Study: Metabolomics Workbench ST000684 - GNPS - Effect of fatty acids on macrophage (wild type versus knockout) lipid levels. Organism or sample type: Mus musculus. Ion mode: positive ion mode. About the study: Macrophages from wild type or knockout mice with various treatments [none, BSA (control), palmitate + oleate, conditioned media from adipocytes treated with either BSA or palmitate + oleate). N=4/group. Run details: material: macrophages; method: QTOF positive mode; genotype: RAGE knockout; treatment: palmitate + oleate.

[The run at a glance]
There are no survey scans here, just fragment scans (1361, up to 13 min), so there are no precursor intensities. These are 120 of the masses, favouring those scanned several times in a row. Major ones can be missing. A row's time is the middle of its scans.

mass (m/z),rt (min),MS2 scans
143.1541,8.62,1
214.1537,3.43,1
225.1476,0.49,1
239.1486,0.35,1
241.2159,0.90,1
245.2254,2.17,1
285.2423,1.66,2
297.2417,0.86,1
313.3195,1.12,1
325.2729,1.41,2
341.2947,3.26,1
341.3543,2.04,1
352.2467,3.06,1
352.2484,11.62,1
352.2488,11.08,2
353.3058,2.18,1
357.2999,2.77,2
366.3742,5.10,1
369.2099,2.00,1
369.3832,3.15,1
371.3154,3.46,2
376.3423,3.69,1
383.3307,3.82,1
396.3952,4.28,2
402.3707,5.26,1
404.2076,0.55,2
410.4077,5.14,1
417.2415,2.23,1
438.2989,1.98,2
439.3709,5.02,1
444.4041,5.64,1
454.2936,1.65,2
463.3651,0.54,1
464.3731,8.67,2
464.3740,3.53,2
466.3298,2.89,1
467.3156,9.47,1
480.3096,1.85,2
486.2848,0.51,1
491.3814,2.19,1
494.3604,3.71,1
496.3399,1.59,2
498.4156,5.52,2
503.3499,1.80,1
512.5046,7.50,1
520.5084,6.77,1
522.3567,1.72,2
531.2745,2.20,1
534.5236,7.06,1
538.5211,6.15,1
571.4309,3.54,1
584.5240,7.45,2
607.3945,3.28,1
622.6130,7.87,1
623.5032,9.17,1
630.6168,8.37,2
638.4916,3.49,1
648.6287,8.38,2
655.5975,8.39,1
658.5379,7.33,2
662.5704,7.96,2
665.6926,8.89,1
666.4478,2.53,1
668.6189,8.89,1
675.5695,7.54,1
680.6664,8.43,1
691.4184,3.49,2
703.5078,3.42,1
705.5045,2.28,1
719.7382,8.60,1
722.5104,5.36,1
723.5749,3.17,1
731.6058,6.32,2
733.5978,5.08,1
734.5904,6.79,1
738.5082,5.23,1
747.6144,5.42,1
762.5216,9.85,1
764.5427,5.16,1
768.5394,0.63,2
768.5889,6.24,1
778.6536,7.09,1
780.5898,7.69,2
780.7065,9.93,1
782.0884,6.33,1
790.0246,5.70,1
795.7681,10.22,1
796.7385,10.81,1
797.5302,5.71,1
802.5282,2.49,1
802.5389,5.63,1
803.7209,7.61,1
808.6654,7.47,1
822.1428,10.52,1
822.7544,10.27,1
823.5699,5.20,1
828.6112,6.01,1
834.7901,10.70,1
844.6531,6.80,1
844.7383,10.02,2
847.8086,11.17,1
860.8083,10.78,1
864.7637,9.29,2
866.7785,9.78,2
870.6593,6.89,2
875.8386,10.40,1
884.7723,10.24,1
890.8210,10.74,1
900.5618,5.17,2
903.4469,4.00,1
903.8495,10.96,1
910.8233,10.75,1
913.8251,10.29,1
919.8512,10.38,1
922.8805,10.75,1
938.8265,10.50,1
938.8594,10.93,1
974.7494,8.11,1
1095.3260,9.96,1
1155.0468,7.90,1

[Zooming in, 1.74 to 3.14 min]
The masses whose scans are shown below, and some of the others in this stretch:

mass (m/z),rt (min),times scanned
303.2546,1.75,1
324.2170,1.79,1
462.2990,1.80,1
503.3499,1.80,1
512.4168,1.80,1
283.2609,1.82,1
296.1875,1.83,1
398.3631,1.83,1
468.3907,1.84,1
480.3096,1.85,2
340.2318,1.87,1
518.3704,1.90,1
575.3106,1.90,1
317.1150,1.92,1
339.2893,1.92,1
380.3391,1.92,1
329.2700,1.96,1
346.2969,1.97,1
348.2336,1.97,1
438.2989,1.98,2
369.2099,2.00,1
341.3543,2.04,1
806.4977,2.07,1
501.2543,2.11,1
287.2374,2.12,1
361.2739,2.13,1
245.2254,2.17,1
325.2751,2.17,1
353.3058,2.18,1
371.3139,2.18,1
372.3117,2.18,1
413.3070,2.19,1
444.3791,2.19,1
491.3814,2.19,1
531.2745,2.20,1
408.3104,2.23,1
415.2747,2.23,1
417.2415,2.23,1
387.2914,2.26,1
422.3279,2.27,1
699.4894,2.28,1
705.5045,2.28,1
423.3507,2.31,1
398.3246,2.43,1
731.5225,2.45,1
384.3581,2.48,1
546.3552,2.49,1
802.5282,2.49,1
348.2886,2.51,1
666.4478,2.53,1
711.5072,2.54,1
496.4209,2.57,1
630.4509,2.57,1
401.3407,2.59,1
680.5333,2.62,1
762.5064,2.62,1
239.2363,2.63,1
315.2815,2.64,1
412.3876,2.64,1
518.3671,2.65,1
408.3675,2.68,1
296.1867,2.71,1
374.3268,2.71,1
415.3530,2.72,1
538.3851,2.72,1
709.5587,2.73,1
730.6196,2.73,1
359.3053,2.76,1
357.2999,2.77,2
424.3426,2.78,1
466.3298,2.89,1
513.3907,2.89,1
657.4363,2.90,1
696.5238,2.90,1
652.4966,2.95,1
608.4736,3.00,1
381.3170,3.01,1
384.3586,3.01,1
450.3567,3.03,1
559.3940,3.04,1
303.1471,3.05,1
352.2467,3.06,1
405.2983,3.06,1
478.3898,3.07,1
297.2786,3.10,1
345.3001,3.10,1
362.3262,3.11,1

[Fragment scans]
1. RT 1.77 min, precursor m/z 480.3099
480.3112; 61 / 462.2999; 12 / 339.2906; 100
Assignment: Lipid: LPE 18:1 (C23H46NO7P, [M+H]+). The chain is known only by its carbons and double bonds.

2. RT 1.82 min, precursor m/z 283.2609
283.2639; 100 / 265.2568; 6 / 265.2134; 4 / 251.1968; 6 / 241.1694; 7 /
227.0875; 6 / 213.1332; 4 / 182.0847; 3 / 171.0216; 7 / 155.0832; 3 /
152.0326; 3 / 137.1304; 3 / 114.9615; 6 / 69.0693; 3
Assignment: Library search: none. Formula: undetermined. Small ions: 69.0693 C5H9+.

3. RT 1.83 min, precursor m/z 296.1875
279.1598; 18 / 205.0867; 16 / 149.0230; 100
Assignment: [M+NH4]+ of C16H22O4; probably Dibutyl phthalate, CCCCOC(=O)c1ccccc1C(=O)OCCCC or a near isomer. Class: Benzene and substituted derivatives.
Chance of each structure for C16H22O4 [M+NH4]+:
  Dibutyl phthalate, CCCCOC(=O)c1ccccc1C(=O)OCCCC, p=0.45
  Diisobutyl phthalate, CC(C)COC(=O)c1ccccc1C(=O)OCC(C)C, p=0.03
  something else, p=0.52

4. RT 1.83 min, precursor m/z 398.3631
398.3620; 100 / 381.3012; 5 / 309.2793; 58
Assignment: Ion formula C24H48NO3+; adduct and structure open. This scan alone may not settle the call.
Chance of each structure for C24H48NO3 [M]+:
  CCCCCCCCC=CCCCCCCCC(=O)OCC[N+](C)(C)CCO, p=0.26
  something else, p=0.74

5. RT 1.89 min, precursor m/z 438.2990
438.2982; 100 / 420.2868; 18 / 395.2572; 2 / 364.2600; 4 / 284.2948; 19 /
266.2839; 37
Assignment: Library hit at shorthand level: LPE O-16:1 | C21H44NO6P | [M+H]+. The chain is known only by its carbons and double bonds. Class: ether lysophosphatidylethanolamine.

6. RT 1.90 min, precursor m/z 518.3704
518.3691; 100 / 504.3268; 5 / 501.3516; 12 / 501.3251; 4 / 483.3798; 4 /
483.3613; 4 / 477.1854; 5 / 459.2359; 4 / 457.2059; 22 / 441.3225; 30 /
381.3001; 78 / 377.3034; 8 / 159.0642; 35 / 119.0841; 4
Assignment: Best ion formula, uncertain: C27H52NO8+. This scan alone may not settle the call.
Chance of each structure for C27H48O8 [M+NH4]+:
  2,3-diacetyloxypropyl 12-acetyloxyoctadecanoate, CCCCCCC(CCCCCCCCCCC(=O)OCC(COC(C)=O)OC(C)=O)OC(C)=O, p=0.11
  2,3-diacetyloxypropyl 9-acetyloxyoctadecanoate, CCCCCCCCCC(CCCCCCCC(=O)OCC(COC(C)=O)OC(C)=O)OC(C)=O, p=0.08
  2,3-diacetyloxypropyl 10-acetyloxyoctadecanoate, CCCCCCCCC(CCCCCCCCC(=O)OCC(COC(C)=O)OC(C)=O)OC(C)=O, p=0.06
  1,3-diacetyloxypropan-2-yl 9-acetyloxyoctadecanoate, CCCCCCCCCC(CCCCCCCC(=O)OC(COC(C)=O)COC(C)=O)OC(C)=O, p=0.05
  1,3-diacetyloxypropan-2-yl 12-acetyloxyoctadecanoate, CCCCCCC(CCCCCCCCCCC(=O)OC(COC(C)=O)COC(C)=O)OC(C)=O, p=0.05
  something else, p=0.65

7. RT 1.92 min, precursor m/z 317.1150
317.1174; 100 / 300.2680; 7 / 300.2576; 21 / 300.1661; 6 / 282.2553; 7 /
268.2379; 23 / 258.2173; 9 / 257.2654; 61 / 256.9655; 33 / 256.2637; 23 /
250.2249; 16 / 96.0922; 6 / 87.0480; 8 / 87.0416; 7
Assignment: Best ion formula, uncertain: C16H22KO4+. This ion alone may not settle the call.

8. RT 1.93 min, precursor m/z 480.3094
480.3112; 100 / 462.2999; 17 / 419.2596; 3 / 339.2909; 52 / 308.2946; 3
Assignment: [M+H]+ of LPE 18:1, C23H46NO7P (rule-based lipid annotation). Double-bond position and branching are not determined.

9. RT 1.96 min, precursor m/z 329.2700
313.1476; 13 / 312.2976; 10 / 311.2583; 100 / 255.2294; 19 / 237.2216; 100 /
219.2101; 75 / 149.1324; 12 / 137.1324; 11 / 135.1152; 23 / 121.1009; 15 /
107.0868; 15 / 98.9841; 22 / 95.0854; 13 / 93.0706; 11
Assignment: [M+H]+ of C19H36O4. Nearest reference: MG 16:1; the fit is partial. Compound class: monoacylglycerol.

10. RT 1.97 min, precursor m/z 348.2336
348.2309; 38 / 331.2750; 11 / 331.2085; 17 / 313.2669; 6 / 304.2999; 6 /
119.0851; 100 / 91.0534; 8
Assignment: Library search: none. Formula candidates: C24H30NO+ 0.35. Precursor loses NH3 to 331.2085. Small ions: 119.0851 C9H11+.

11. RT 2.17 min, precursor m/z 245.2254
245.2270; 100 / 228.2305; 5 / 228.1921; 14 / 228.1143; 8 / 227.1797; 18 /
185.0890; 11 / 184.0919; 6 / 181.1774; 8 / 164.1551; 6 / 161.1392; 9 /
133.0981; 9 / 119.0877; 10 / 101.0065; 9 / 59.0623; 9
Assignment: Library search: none. Formula: undetermined.

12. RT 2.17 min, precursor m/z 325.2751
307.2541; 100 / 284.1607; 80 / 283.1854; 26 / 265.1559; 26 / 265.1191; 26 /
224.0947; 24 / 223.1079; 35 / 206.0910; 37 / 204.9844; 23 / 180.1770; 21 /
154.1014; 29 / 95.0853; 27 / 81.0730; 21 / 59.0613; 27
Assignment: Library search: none. Formula: undetermined. Small ions: 95.0853 C7H11+, 59.0613 C2H7N2+.

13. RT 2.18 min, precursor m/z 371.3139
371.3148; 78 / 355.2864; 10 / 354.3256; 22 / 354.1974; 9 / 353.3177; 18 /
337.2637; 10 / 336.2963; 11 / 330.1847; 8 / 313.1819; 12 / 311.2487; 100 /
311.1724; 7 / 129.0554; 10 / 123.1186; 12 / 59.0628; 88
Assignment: Best ion formula, uncertain: C22H43O4+. This scan alone may not settle the call.

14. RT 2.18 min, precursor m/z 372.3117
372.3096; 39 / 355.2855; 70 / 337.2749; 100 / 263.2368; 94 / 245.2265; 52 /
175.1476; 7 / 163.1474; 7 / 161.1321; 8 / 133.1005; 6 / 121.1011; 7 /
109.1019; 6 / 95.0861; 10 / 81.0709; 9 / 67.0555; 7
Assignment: [M+NH4]+ of MG 18:2, C21H38O4.

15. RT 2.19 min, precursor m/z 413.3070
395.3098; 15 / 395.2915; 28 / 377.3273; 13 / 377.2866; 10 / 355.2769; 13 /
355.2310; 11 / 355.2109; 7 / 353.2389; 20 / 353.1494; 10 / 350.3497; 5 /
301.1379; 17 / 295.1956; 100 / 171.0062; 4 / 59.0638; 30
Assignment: Best ion formula, uncertain: C27H41O3+. This scan alone may not settle the call.

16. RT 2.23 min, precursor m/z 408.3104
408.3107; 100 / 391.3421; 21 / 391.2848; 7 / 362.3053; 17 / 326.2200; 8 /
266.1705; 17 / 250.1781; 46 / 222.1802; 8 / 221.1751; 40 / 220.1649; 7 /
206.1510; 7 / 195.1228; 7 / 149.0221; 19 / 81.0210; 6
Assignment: Ion formula C24H42NO4+; adduct and structure open. This scan alone may not settle the call.

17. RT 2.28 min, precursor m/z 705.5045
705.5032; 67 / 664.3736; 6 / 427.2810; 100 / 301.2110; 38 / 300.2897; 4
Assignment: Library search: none. Formula candidates: C40H69N2O8+ 0.14.

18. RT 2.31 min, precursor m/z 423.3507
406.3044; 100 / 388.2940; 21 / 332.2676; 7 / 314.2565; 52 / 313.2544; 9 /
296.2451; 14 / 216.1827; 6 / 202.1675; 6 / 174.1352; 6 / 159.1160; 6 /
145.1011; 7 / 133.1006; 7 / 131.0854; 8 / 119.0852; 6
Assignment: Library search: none. Formula: undetermined. Small ions: 145.1011 C11H13+, 133.1006 C10H13+, 131.0854 C10H11+, 119.0852 C9H11+.

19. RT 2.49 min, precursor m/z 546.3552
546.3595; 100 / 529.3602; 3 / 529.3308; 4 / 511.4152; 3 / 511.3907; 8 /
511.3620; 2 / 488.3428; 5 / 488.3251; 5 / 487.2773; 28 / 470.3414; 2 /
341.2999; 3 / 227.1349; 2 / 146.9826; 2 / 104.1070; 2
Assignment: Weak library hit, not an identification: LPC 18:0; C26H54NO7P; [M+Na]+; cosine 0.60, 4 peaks. Formula: undetermined. Precursor loses NH3 to 529.3308. Small ions: 104.1070 C5H14NO+.

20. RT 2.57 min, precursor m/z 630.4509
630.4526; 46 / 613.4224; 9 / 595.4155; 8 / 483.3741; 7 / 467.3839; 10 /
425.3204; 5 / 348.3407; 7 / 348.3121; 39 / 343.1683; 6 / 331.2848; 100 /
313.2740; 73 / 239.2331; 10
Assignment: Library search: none. Formula candidates: C34H65NO7P+ 0.22; C33H64N3O6S+ 0.10.

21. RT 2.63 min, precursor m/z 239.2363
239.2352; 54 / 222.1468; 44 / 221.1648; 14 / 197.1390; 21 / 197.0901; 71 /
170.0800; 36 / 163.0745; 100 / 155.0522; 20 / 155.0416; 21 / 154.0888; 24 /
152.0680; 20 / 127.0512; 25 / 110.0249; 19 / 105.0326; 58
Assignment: Best ion formula, uncertain: C16H31O+. The call may need more than this one scan.

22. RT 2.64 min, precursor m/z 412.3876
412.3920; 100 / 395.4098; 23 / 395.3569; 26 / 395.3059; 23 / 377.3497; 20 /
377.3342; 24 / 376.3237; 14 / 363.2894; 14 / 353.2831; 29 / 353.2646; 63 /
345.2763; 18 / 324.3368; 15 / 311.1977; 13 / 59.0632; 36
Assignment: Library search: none. Formula: undetermined. Precursor loses H2O + NH3 to 377.3497.

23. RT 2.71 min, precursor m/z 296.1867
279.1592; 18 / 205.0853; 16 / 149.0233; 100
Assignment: [M+NH4]+ of C16H22O4; probably Dibutyl phthalate, CCCCOC(=O)c1ccccc1C(=O)OCCCC or a near isomer. Class: Benzene and substituted derivatives.
Chance of each structure for C16H22O4 [M+NH4]+:
  Dibutyl phthalate, CCCCOC(=O)c1ccccc1C(=O)OCCCC, p=0.45
  Diisobutyl phthalate, CC(C)COC(=O)c1ccccc1C(=O)OCC(C)C, p=0.03
  something else, p=0.52

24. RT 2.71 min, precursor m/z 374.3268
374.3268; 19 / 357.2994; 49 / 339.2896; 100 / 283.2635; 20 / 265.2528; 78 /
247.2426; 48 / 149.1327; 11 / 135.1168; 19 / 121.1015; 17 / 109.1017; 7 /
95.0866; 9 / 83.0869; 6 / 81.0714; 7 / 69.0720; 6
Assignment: Ion formula C21H44NO4+; adduct and structure open. Class: Glycerolipids.

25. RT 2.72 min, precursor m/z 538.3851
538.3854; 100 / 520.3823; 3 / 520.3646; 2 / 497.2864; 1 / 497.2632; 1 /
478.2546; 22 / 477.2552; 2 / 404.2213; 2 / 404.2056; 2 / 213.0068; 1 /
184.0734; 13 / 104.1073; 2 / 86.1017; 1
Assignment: LPC 19:0, C27H56NO7P, [M+H]+; lysophosphatidylcholine by its class-specific fragments. The spectrum gives chain length, not branching or attachment site.

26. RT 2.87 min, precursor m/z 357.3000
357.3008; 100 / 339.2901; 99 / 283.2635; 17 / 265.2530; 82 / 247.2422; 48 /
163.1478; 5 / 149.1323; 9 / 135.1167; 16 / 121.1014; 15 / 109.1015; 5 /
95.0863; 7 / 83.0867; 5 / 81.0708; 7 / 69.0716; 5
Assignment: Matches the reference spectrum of MG 18:1: C21H40O4, ion [M+H]+.

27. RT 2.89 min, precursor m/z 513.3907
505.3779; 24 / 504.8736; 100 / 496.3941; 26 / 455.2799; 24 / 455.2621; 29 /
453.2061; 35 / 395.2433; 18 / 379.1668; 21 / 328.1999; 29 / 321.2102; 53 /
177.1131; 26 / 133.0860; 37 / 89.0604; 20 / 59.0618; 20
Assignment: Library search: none. Formula: undetermined. Small ions: 89.0604 C4H9O2+. Often a marker: 89.0604 (polyethylene glycol unit); isomers are possible.

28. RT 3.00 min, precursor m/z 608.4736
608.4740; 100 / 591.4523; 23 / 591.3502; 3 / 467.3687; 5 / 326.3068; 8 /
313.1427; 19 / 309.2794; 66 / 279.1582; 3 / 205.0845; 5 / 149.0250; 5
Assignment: Likely formula C32H62O9 ([M+NH4]+, ion C32H66NO9+). This scan alone may not settle the call.
Chance of each structure for C32H62O9 [M+NH4]+:
  CCCCCCCCC=CCCCCCCCC(=O)OCCOCCOCCOCCOCCOCCOCCO (in silico), p=0.15
  something else, p=0.85

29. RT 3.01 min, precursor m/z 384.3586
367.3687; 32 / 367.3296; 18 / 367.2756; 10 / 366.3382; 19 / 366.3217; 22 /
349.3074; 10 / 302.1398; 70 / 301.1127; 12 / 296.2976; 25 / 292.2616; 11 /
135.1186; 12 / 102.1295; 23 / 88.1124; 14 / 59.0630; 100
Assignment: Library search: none. Formula: undetermined. Small ions: 88.1124 C5H14N+.

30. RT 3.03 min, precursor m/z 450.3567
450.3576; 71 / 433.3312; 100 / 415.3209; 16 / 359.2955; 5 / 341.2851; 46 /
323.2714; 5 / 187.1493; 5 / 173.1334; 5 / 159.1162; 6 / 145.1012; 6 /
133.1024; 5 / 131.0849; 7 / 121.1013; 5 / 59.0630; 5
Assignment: Ion formula C27H48NO4+; adduct and structure open.

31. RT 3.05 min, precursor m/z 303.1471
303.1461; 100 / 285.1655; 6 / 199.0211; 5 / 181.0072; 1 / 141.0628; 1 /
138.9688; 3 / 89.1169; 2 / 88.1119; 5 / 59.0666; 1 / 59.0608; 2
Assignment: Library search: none. Formula: undetermined. Small ions: 88.1119 C5H14N+, 59.0608 C2H7N2+.

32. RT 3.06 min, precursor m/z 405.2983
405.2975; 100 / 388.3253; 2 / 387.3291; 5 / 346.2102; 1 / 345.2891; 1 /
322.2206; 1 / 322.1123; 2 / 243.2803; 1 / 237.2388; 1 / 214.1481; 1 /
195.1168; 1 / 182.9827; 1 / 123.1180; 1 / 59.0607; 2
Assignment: Best ion formula, uncertain: C23H42NaO4+. This ion alone may not settle the call.

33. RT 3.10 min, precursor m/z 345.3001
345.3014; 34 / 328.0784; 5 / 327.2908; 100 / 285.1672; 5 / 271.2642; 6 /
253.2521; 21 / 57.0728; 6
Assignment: Ion formula C20H41O4+; adduct and structure open. Class: Glycerolipids.

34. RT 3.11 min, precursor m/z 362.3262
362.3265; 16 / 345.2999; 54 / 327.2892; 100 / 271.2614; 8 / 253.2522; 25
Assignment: Probably MG 17:0, C20H40O4, as [M+NH4]+.

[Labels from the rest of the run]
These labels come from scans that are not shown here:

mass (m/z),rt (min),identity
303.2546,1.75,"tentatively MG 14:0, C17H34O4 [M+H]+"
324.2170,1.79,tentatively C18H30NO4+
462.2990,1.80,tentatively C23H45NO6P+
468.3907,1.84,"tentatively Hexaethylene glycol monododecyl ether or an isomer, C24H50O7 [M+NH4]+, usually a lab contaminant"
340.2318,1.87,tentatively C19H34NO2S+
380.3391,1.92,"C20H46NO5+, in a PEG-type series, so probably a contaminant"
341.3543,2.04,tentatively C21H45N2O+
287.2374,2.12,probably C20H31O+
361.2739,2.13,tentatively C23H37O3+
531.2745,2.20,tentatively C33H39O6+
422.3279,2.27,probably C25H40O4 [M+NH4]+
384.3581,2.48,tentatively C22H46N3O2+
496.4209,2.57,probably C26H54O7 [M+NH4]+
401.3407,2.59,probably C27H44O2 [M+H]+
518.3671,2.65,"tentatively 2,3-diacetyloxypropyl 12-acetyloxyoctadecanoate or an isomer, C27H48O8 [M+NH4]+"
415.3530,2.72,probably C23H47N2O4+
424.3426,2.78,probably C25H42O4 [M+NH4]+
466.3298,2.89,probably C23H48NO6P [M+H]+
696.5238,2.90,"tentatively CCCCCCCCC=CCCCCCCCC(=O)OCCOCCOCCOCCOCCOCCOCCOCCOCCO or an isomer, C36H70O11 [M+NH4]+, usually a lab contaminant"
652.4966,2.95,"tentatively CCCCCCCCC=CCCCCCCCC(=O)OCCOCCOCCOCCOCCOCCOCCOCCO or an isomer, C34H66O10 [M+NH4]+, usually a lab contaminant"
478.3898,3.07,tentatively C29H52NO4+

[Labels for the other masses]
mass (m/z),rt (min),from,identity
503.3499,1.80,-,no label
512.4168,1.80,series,"likely an ethoxylated polymer, one of a series with steps of C2H4O"
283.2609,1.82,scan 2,no label
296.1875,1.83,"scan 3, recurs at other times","likely Dibutyl phthalate or an isomer, C16H22O4 [M+NH4]+, usually a lab contaminant (perhaps background, or a peak's tail)"
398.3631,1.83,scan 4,probably C24H48NO3+
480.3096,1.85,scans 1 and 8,"LPE 18:1, C23H46NO7P [M+H]+"
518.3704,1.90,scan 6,tentatively C27H52NO8+
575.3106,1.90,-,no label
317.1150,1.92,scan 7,tentatively C16H22KO4+
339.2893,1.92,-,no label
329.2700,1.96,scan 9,"tentatively MG 16:1 or an isomer, C19H36O4 [M+H]+"
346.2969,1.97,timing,probably [M+NH4]+ of the molecule that gives 329.2700 (tentatively MG 16:1 or an isomer)
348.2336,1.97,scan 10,no label
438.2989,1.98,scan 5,"putatively LPE O-16:1, C21H44NO6P [M+H]+"
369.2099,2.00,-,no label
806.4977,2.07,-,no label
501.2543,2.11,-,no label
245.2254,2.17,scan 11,no label
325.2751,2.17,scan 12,no label
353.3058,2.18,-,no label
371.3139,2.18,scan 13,tentatively C22H43O4+
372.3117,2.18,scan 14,"MG 18:2, C21H38O4 [M+NH4]+"
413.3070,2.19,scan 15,tentatively C27H41O3+
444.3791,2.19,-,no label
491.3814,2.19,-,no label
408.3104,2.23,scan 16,probably C24H42NO4+
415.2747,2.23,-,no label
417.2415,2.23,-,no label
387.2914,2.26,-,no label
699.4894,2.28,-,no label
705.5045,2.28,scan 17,no label
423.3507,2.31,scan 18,no label
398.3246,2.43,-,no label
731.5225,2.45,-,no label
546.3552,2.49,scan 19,no label
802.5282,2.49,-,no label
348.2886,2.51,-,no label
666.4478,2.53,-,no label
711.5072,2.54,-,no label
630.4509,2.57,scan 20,no label
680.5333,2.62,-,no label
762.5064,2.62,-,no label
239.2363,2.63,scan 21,tentatively C16H31O+
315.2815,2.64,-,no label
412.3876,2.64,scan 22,no label
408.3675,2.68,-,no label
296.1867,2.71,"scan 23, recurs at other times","likely Dibutyl phthalate or an isomer, C16H22O4 [M+NH4]+, usually a lab contaminant (perhaps background, or a peak's tail)"
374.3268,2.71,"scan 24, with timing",probably [M+NH4]+ of the molecule that gives 357.2999 (putatively MG 18:1)
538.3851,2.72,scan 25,"LPC 19:0, C27H56NO7P [M+H]+"
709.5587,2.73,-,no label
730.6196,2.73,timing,probably [2M+NH4]+ of the molecule that gives 357.2999 (putatively MG 18:1)
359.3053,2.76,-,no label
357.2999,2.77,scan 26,"putatively MG 18:1, C21H40O4 [M+H]+"
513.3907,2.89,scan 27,no label
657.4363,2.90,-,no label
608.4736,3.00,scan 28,probably C32H62O9 [M+NH4]+
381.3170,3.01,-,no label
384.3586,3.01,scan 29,no label
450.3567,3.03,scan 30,C27H48NO4+
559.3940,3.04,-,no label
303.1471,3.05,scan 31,no label
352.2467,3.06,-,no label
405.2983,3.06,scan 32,tentatively C23H42NaO4+
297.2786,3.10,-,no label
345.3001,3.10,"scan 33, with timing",probably [M+H]+ of the molecule that gives 362.3262 (likely MG 17:0)
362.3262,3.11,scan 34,"likely MG 17:0, C20H40O4 [M+NH4]+"

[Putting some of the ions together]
- At 1.96 min, 2 masses probably come from one molecule, tentatively MG 16:1 or an isomer (C19H36O4): 329.2700 [M+H]+ and 346.2969 [M+NH4]+.
- At 2.77 min, 3 masses probably come from one molecule, putatively MG 18:1 (C21H40O4): 357.2999 [M+H]+, 374.3268 [M+NH4]+ and 730.6196 [2M+NH4]+.
- At 3.11 min, 2 masses probably come from one molecule, likely MG 17:0 (C20H40O4): 362.3262 [M+NH4]+ and 345.3001 [M+H]+.